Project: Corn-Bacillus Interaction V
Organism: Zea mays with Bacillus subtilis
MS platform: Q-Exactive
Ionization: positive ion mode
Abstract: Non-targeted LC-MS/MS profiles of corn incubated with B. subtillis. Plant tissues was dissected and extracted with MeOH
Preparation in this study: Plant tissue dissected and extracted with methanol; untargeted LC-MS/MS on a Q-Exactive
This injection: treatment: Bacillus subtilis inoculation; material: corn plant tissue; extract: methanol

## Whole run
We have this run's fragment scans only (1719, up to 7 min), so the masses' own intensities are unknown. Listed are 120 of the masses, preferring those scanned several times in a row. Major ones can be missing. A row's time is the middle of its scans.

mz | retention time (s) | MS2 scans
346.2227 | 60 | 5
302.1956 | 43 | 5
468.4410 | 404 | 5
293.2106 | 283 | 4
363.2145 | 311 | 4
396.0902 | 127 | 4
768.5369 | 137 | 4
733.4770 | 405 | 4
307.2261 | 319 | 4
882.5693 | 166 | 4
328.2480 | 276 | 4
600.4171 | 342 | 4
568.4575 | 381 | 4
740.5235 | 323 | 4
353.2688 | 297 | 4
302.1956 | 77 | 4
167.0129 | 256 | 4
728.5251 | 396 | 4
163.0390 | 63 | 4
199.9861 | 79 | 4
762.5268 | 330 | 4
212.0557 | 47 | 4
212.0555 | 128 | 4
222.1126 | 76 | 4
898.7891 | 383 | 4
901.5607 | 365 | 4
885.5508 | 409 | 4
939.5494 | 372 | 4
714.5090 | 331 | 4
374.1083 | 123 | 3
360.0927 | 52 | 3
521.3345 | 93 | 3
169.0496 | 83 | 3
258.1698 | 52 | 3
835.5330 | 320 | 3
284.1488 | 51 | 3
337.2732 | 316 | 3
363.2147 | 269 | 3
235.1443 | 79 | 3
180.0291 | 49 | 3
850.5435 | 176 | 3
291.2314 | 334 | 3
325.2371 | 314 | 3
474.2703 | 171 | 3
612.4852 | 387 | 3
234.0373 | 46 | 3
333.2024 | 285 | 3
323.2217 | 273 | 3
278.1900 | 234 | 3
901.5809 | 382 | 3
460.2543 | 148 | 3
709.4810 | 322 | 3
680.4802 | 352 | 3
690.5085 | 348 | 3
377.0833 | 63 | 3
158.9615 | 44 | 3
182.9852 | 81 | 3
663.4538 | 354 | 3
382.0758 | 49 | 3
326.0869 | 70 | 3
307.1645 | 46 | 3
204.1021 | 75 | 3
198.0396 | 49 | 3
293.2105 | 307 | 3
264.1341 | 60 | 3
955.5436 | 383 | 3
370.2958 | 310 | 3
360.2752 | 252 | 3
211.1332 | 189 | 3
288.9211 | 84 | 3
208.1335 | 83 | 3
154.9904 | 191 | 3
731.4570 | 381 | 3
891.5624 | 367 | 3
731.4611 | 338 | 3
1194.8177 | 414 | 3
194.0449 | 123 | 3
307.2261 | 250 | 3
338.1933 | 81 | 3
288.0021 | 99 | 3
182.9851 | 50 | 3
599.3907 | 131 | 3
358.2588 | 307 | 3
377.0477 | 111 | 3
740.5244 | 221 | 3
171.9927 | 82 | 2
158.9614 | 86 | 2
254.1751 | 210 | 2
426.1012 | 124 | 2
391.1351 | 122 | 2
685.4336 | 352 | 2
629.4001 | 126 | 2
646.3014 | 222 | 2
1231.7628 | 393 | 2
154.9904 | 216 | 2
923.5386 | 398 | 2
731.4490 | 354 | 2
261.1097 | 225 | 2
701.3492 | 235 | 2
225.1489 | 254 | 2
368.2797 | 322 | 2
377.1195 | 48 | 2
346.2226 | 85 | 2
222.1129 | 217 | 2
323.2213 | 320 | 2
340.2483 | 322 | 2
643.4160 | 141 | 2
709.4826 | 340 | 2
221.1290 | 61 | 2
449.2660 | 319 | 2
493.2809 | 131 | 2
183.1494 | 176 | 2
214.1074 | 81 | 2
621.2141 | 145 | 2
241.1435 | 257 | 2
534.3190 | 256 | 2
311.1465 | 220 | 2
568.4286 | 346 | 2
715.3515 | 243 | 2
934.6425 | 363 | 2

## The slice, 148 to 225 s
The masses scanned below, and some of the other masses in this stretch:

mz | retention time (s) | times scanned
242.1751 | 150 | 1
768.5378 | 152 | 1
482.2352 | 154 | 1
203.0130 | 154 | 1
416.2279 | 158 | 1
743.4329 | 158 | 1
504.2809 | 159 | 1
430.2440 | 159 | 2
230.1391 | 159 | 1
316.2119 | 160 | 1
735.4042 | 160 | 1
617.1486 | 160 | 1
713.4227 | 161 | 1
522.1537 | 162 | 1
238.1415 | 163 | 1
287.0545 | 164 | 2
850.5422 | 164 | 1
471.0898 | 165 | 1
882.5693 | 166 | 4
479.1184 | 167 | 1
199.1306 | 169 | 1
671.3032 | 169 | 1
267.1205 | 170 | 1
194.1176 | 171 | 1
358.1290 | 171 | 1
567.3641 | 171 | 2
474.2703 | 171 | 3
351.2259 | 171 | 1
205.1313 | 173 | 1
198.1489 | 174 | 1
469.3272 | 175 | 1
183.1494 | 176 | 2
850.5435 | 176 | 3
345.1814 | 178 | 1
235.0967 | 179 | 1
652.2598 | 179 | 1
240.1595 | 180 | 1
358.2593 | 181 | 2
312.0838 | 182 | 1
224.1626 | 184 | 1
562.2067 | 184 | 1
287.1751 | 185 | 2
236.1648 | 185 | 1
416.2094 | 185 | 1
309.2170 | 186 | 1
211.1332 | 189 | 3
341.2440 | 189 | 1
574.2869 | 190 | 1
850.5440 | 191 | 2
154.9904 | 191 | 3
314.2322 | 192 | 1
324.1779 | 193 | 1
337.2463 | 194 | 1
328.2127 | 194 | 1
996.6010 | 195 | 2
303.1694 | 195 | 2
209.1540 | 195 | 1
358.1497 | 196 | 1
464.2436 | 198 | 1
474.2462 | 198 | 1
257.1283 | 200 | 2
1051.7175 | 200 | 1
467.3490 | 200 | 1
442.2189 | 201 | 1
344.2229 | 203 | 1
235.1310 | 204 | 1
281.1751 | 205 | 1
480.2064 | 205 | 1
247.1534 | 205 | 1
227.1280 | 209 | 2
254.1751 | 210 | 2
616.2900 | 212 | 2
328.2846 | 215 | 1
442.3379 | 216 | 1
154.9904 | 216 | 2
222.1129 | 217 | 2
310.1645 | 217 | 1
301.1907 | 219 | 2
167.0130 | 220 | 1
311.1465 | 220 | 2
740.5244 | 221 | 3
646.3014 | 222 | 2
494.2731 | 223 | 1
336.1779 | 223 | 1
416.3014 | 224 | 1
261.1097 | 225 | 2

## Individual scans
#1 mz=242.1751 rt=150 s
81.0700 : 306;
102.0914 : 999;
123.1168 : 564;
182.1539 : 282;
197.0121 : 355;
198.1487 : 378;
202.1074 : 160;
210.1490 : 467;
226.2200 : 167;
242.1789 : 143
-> Ion formula C13H24NO3+; adduct and structure open.
Peak assignments: 81.0700 C6H9+ (loss of C7H15NO3); 102.0914 C5H12NO+ (loss of C8H12O2); 182.1539 C11H20NO+ (loss of C2H4O2); 198.1487 C11H20NO2+ (loss of C2H4O); 210.1490 C12H20NO2+ (loss of CH4O)

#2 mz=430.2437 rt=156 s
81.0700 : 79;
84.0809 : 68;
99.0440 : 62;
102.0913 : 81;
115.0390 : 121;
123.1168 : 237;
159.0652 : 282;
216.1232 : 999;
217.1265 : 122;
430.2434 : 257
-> Likely COC(=O)CCC(=O)OCCN1C(C)(C)CC(OC(=O)CCC(=O)OC)CC1(C)C (C21H35NO8, [M+H]+). Class: Carboxylic acids and derivatives.
Peak assignments: 81.0700 C6H9+; 84.0809 C5H10N+ tetrahydropyridinium (piperidine type); 99.0440 C5H7O2+; 102.0913 C5H12NO+; 115.0390 C5H7O3+ (piece *C(=O)CCC(=O)OC); 159.0652 C7H11O4+ (piece *CCOC(=O)CCC(=O)OC); 216.1232 C10H18NO4+; 430.2434 precursor
Chance of each structure for C21H35NO8 [M+H]+: 78% COC(=O)CCC(=O)OCCN1C(C)(C)CC(OC(=O)CCC(=O)OC)CC1(C)C; 22% something else

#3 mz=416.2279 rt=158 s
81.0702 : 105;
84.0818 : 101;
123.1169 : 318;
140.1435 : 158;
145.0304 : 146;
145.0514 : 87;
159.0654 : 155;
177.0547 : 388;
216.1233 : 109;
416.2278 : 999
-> Small ions: 140.1435 C9H18N+, 81.0702 C6H9+. No confident formula. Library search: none.

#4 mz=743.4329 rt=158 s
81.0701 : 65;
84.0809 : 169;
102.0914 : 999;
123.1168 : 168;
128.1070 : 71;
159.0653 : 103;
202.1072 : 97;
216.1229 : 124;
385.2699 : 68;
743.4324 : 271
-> Small ions: 159.0653 C7H11O4+, 128.1070 C7H14NO+, 102.0914 C5H12NO+, 84.0809 C5H10N+, 81.0701 C6H9+. Ranked ion formulas (unconfirmed): C37H63N2O13+, score 0.12. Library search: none.

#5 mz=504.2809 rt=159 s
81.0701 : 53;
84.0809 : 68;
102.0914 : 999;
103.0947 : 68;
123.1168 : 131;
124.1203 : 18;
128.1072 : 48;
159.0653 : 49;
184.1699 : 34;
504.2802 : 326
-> Ranked ion formulas (unconfirmed): C24H42NO10+, score 0.70. Under C24H42NO10+: fragment formulas: 159.0653 C7H11O4+, 81.0701 C6H9+. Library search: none.

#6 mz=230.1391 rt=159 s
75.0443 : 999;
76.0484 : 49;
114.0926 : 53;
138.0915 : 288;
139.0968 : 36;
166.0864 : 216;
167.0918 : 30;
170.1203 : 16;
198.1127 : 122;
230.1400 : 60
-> C11H20NO4+; most likely C11H19NO4 as [M+H]+. No structure assigned.
Peak assignments: 75.0443 C3H7O2+ (loss of C8H13NO2); 138.0915 C8H12NO+ (loss of C3H8O3); 166.0864 C9H12NO2+; 198.1127 C10H16NO3+ (loss of CH4O); 230.1400 precursor

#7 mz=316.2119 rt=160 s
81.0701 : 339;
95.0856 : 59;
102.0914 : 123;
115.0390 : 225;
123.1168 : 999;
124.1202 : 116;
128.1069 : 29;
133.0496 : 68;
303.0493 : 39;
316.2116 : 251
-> C16H30NO5+; most likely C16H29NO5 as [M+H]+. No structure assigned. Class: Fatty Acyls.
Peak assignments: 81.0701 C6H9+; 95.0856 C7H11+; 102.0914 C5H12NO+; 115.0390 C5H7O3+; 133.0496 C5H9O4+ (loss of C11H21NO); 316.2116 precursor
Chance of each structure for C16H29NO5 [M+H]+: 16% COC(=O)CCC(=O)OC1CC(C)(C)N(CCO)C(C)(C)C1 (in silico); 6% COC(=O)CCC(=O)OCCN1C(C)(C)CC(O)CC1(C)C; 78% something else

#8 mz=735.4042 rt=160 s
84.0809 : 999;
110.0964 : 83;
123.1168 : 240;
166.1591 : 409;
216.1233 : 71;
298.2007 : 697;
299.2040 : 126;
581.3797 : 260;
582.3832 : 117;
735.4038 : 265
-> Small ions: 166.1591 C11H20N+, 110.0964 C7H12N+, 84.0809 C5H10N+. No confident formula. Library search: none.

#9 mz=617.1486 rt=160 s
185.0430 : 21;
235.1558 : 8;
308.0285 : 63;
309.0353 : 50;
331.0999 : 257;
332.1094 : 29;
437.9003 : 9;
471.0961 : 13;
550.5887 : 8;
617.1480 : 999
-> Likely 2''-O-rhamnosylisoorietin, CC1OC(OC2C(c3c(O)cc4oc(-c5ccc(O)c(O)c5)cc(=O)c4c3O)OC(CO)C(O)C2O)C(O)C(O)C1O or a close isomer (C27H30O15, [M+Na]+). This scan alone may not settle the call.
Peak assignments: 185.0430 C6H10NaO5+; 308.0285 C15H9NaO6+•; 331.0999 C12H20NaO9+; 617.1480 precursor
Chance of each structure for C27H30O15 [M+Na]+: 29% 2''-O-rhamnosylisoorietin, CC1OC(OC2C(c3c(O)cc4oc(-c5ccc(O)c(O)c5)cc(=O)c4c3O)OC(CO)C(O)C2O)C(O)C(O)C1O; 3% Orientin 2''-O-rhamnoside, CC1OC(OC2C(c3c(O)cc(O)c4c(=O)cc(-c5ccc(O)c(O)c5)oc34)OC(CO)C(O)C2O)C(O)C(O)C1O; 68% something else

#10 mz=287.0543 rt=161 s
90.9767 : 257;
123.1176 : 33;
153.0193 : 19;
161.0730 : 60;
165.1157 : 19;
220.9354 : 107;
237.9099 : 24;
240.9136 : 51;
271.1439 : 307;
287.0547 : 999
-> Tentative composition C15H11O6+. This scan alone may not settle the call.

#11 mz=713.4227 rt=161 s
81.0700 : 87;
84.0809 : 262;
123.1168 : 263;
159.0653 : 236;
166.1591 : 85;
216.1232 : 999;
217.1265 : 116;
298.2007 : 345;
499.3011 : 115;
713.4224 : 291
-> Tentative composition C36H61N2O12+.
Peak assignments: 81.0700 C6H9+; 84.0809 C5H10N+; 159.0653 C7H11O4+; 166.1591 C11H20N+; 216.1232 C10H18NO4+; 298.2007 C16H28NO4+; 499.3011 C25H43N2O8+; 713.4224 precursor

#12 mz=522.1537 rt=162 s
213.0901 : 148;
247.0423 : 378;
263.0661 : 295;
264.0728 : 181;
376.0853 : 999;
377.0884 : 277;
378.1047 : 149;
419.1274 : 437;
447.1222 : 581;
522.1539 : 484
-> Mass differences fit C2H5NO2 to 447.1222. Ranked ion formulas (unconfirmed): C23H28N3O9S+, score 0.27. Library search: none.

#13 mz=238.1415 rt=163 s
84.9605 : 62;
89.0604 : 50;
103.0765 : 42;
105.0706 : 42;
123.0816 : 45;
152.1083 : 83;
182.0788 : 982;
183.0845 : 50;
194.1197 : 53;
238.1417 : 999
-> Tentative composition C11H21NNaO3+.
Peak assignments: 105.0706 C8H9+; 182.0788 C7H13NNaO3+ (loss of C4H8); 238.1417 precursor
Chance of each structure for C11H21NO3 [M+Na]+: 10% CC(C)(C)OC(=O)N1CCCC(CO)C1; 7% tert-butyl 4-(hydroxymethyl)piperidine-1-carboxylate, CC(C)(C)OC(=O)N1CCC(CO)CC1; 4% tert-butyl 2-(hydroxymethyl)piperidine-1-carboxylate, CC(C)(C)OC(=O)N1CCCCC1CO; 79% something else

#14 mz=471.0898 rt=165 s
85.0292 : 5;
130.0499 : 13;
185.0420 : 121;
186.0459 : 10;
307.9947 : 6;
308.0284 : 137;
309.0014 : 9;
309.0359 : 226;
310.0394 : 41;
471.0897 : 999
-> Likely Kaempferol-3-O-glucoside, O=c1c(OC2OC(CO)C(O)C(O)C2O)c(-c2ccc(O)cc2)oc2cc(O)cc(O)c12 or a close isomer (C21H20O11, [M+Na]+).
Peak assignments: 185.0420 C6H10NaO5+; 308.0284 C15H9NaO6+•; 309.0359 C15H10NaO6+ (loss of C6H10O5); 471.0897 precursor

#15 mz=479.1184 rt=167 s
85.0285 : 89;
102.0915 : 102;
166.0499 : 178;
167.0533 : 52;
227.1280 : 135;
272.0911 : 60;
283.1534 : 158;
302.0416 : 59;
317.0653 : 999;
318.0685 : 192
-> Ion formula C22H23O12+; adduct and structure open.
Peak assignments: 85.0285 C4H5O2+; 317.0653 C16H13O7+ (loss of C6H10O5)

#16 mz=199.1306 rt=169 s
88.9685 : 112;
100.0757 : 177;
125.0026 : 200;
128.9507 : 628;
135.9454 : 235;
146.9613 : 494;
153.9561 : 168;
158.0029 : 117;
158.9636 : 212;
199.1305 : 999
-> No confident formula. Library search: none.

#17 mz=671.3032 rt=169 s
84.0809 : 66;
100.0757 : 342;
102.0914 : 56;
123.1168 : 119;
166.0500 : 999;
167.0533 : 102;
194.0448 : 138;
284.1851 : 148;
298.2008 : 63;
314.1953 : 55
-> Small ions: 102.0914 C5H12NO+, 100.0757 C5H10NO+, 84.0809 C5H10N+. Ranked ion formulas (unconfirmed): C31H47N2O14+, score 0.17. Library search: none.

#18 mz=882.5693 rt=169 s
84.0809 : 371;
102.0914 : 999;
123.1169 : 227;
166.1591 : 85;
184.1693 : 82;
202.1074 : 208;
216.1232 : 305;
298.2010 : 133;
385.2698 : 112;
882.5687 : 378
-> Small ions: 166.1591 C11H20N+, 102.0914 C5H12NO+, 84.0809 C5H10N+. No confident formula. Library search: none.

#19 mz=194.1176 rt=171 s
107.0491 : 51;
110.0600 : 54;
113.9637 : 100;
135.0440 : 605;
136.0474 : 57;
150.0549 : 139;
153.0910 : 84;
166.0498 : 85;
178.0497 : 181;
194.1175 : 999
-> C11H16NO2+; most likely C11H15NO2 as [M+H]+. No structure assigned.
Peak assignments: 107.0491 C7H7O+ (loss of C4H9NO); 110.0600 C6H8NO+ (loss of C5H8O); 135.0440 C8H7O2+ (loss of C3H9N); 150.0549 C8H8NO2+ (loss of C3H8); 153.0910 C9H13O2+ (loss of C2H3N); 194.1175 precursor

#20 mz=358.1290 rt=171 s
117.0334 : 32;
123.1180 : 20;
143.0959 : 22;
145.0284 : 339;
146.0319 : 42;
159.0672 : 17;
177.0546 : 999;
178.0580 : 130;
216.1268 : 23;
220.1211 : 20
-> Tentative composition C19H20NO6+.
Peak assignments: 145.0284 C9H5O2+; 177.0546 C10H9O3+ (loss of C9H11NO3)

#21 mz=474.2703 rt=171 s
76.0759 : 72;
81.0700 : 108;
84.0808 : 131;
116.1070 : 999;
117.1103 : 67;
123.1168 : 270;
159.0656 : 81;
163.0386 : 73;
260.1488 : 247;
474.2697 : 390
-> Tentative composition C23H40NO9+.
Peak assignments: 76.0759 C3H10NO+; 81.0700 C6H9+; 84.0808 C5H10N+; 116.1070 C6H14NO+; 159.0656 C7H11O4+; 163.0386 C9H7O3+; 260.1488 C12H22NO5+; 474.2697 precursor

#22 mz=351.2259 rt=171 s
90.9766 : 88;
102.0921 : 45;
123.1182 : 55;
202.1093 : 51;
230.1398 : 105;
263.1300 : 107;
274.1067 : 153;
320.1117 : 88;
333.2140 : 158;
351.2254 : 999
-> Tentative composition C17H32N2NaO4+. Another ion of the same compound would help confirm this.

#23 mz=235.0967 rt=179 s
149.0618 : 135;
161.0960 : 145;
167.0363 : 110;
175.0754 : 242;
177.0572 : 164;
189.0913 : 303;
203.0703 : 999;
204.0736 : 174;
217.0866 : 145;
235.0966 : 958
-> C13H15O4+; most likely C13H14O4 as [M+H]+. No structure assigned.
Peak assignments: 161.0960 C11H13O+ (loss of C2H2O3); 175.0754 C11H11O2+ (loss of C2H4O2); 189.0913 C12H13O2+ (loss of CH2O2); 203.0703 C12H11O3+ (loss of CH4O); 217.0866 C13H13O3+ (loss of H2O); 235.0966 precursor

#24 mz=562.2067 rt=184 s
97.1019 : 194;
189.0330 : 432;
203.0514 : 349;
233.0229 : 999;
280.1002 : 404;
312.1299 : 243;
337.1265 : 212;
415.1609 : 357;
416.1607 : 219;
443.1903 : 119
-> Small ions: 97.1019 C7H13+. No confident formula. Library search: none.

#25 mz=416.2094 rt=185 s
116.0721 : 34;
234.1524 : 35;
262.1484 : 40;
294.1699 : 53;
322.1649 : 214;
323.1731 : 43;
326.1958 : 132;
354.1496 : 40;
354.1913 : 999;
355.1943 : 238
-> Ranked ion formulas (unconfirmed): C20H34NO6S+, score 0.17. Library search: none.

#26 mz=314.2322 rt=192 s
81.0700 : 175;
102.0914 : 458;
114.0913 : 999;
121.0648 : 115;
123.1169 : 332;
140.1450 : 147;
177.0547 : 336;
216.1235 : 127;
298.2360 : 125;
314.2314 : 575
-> Ion formula C17H32NO4+; adduct and structure open.
Peak assignments: 81.0700 C6H9+; 102.0914 C5H12NO+; 114.0913 C6H12NO+; 121.0648 C8H9O+; 216.1235 C10H18NO4+ (loss of C7H14); 314.2314 precursor

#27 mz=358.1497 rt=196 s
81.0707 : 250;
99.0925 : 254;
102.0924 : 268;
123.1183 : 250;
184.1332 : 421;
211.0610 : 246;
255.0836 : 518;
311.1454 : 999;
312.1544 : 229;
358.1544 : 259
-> No confident formula. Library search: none.

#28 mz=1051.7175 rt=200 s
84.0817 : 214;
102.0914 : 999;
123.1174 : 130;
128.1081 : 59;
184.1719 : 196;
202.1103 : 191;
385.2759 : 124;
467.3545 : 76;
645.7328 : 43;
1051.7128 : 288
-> Small ions: 102.0914 C5H12NO+. No confident formula. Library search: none.

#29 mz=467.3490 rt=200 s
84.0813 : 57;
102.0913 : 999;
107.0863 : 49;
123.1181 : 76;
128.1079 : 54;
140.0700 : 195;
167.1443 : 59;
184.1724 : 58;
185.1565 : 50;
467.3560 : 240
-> Small ions: 102.0913 C5H12NO+, 84.0813 C5H10N+. Ranked ion formulas (unconfirmed): C26H47N2O5+, score 0.16. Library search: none.

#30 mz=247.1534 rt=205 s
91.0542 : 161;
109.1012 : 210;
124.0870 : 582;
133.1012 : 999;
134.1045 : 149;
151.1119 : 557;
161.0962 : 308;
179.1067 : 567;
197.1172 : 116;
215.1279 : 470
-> C12H23O5+; most likely C12H22O5 as [M+H]+. No structure assigned.
Peak assignments: 91.0542 C7H7+; 109.1012 C8H13+ (loss of C4H10O5); 133.1012 C10H13+; 151.1119 C10H15O+; 161.0962 C11H13O+; 179.1067 C11H15O2+; 197.1172 C11H17O3+; 215.1279 C11H19O4+ (loss of CH4O)
Chance of each structure for C12H22O5 [M+H]+: 6% COC(=O)CC(O)CCCCCCCC(=O)O (in silico); 5% 3-hydroxydodecanedioic acid, O=C(O)CCCCCCCCC(O)CC(=O)O; 89% something else

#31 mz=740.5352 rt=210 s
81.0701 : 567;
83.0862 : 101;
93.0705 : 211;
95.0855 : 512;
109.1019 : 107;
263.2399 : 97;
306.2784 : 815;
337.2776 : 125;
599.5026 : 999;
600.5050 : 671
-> Small ions: 109.1019 C8H13+, 95.0855 C7H11+, 93.0705 C7H9+, 83.0862 C6H11+, 81.0701 C6H9+. Ranked ion formulas (unconfirmed): C38H80NO8P2+, score 0.19. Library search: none.

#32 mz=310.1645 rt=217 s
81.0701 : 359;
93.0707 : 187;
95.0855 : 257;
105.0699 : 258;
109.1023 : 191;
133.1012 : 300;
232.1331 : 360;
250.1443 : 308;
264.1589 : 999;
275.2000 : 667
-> Ion formula C16H24NO5+; adduct and structure open.
Peak assignments: 81.0701 C6H9+; 93.0707 C7H9+; 95.0855 C7H11+; 105.0699 C8H9+; 133.1012 C10H13+ (loss of C6H11NO5); 232.1331 C14H18NO2+ (loss of C2H6O3); 250.1443 C14H20NO3+ (loss of C2H4O2); 264.1589 C15H22NO3+ (loss of CH2O2)

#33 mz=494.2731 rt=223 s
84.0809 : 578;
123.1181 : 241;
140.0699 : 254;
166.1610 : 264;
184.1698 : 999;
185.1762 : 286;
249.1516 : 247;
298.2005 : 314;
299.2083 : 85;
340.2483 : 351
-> Small ions: 84.0809 C5H10N+. No confident formula. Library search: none.

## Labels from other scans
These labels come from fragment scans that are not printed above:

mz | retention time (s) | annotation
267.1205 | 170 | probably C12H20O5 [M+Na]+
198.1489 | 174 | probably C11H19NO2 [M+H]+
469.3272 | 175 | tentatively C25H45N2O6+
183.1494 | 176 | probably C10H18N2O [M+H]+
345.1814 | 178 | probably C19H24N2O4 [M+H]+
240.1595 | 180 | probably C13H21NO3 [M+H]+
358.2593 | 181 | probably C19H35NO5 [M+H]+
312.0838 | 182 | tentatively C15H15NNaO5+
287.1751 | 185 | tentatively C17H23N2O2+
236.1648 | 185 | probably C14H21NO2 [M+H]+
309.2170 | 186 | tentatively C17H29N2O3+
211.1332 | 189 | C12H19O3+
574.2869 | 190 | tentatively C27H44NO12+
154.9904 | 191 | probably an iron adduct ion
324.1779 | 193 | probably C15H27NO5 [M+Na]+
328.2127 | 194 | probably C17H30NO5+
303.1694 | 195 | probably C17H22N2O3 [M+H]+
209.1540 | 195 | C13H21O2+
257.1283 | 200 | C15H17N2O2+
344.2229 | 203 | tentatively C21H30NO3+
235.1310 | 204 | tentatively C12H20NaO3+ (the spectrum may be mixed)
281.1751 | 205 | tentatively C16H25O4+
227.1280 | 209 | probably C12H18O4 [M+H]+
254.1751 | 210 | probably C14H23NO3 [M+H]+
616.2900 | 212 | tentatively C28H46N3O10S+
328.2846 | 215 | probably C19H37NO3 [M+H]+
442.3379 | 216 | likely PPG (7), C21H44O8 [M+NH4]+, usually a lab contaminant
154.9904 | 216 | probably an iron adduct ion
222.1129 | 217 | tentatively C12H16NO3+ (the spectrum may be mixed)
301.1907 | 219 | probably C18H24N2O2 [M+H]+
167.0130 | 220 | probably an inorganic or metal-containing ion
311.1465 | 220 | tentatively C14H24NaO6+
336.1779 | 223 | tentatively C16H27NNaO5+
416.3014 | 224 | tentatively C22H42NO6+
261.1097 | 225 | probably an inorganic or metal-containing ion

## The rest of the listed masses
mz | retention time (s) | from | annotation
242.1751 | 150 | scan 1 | C13H24NO3+
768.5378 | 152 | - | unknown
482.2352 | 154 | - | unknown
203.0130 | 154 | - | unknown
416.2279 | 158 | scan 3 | unknown
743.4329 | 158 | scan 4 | unknown
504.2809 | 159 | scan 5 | unknown
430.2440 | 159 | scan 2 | likely COC(=O)CCC(=O)OCCN1C(C)(C)CC(OC(=O)CCC(=O)OC)CC1(C)C, C21H35NO8 [M+H]+, usually a lab contaminant
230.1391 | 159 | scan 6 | probably C11H19NO4 [M+H]+
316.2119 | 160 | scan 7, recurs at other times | probably C16H29NO5 [M+H]+ (perhaps background, or a peak's tail)
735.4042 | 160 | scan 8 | unknown
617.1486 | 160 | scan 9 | likely 2''-O-rhamnosylisoorietin or an isomer, C27H30O15 [M+Na]+
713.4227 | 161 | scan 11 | tentatively C36H61N2O12+
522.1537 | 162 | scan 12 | unknown
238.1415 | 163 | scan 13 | tentatively C11H21NNaO3+
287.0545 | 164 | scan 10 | tentatively C15H11O6+
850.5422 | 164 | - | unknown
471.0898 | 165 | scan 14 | likely Kaempferol-3-O-glucoside or an isomer, C21H20O11 [M+Na]+
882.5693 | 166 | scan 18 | unknown
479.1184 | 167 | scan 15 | C22H23O12+
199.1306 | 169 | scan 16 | unknown
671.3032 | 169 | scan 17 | unknown
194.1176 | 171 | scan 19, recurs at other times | probably C11H15NO2 [M+H]+ (perhaps background, or a peak's tail)
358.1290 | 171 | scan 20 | tentatively C19H20NO6+
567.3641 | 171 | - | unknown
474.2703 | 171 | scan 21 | tentatively C23H40NO9+
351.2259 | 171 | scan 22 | tentatively C17H32N2NaO4+
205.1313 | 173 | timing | probably [M+Na]+ of the molecule that gives 183.1494 (C10H18N2O)
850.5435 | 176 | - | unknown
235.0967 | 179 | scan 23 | probably C13H14O4 [M+H]+
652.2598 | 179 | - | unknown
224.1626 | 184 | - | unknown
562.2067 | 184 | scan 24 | unknown
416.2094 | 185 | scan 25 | unknown
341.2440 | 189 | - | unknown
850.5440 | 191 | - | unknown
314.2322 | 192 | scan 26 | C17H32NO4+
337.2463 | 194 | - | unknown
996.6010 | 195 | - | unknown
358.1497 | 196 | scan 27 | unknown
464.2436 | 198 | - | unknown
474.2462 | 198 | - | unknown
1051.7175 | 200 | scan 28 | unknown
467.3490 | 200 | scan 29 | unknown
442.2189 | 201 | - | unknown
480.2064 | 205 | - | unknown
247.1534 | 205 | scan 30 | probably C12H22O5 [M+H]+
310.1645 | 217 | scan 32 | C16H24NO5+
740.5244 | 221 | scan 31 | unknown
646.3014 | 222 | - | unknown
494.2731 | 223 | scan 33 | unknown

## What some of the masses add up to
- At 176 s, 2 masses probably come from one molecule, C10H18N2O: 183.1494 [M+H]+ and 205.1313 [M+Na]+.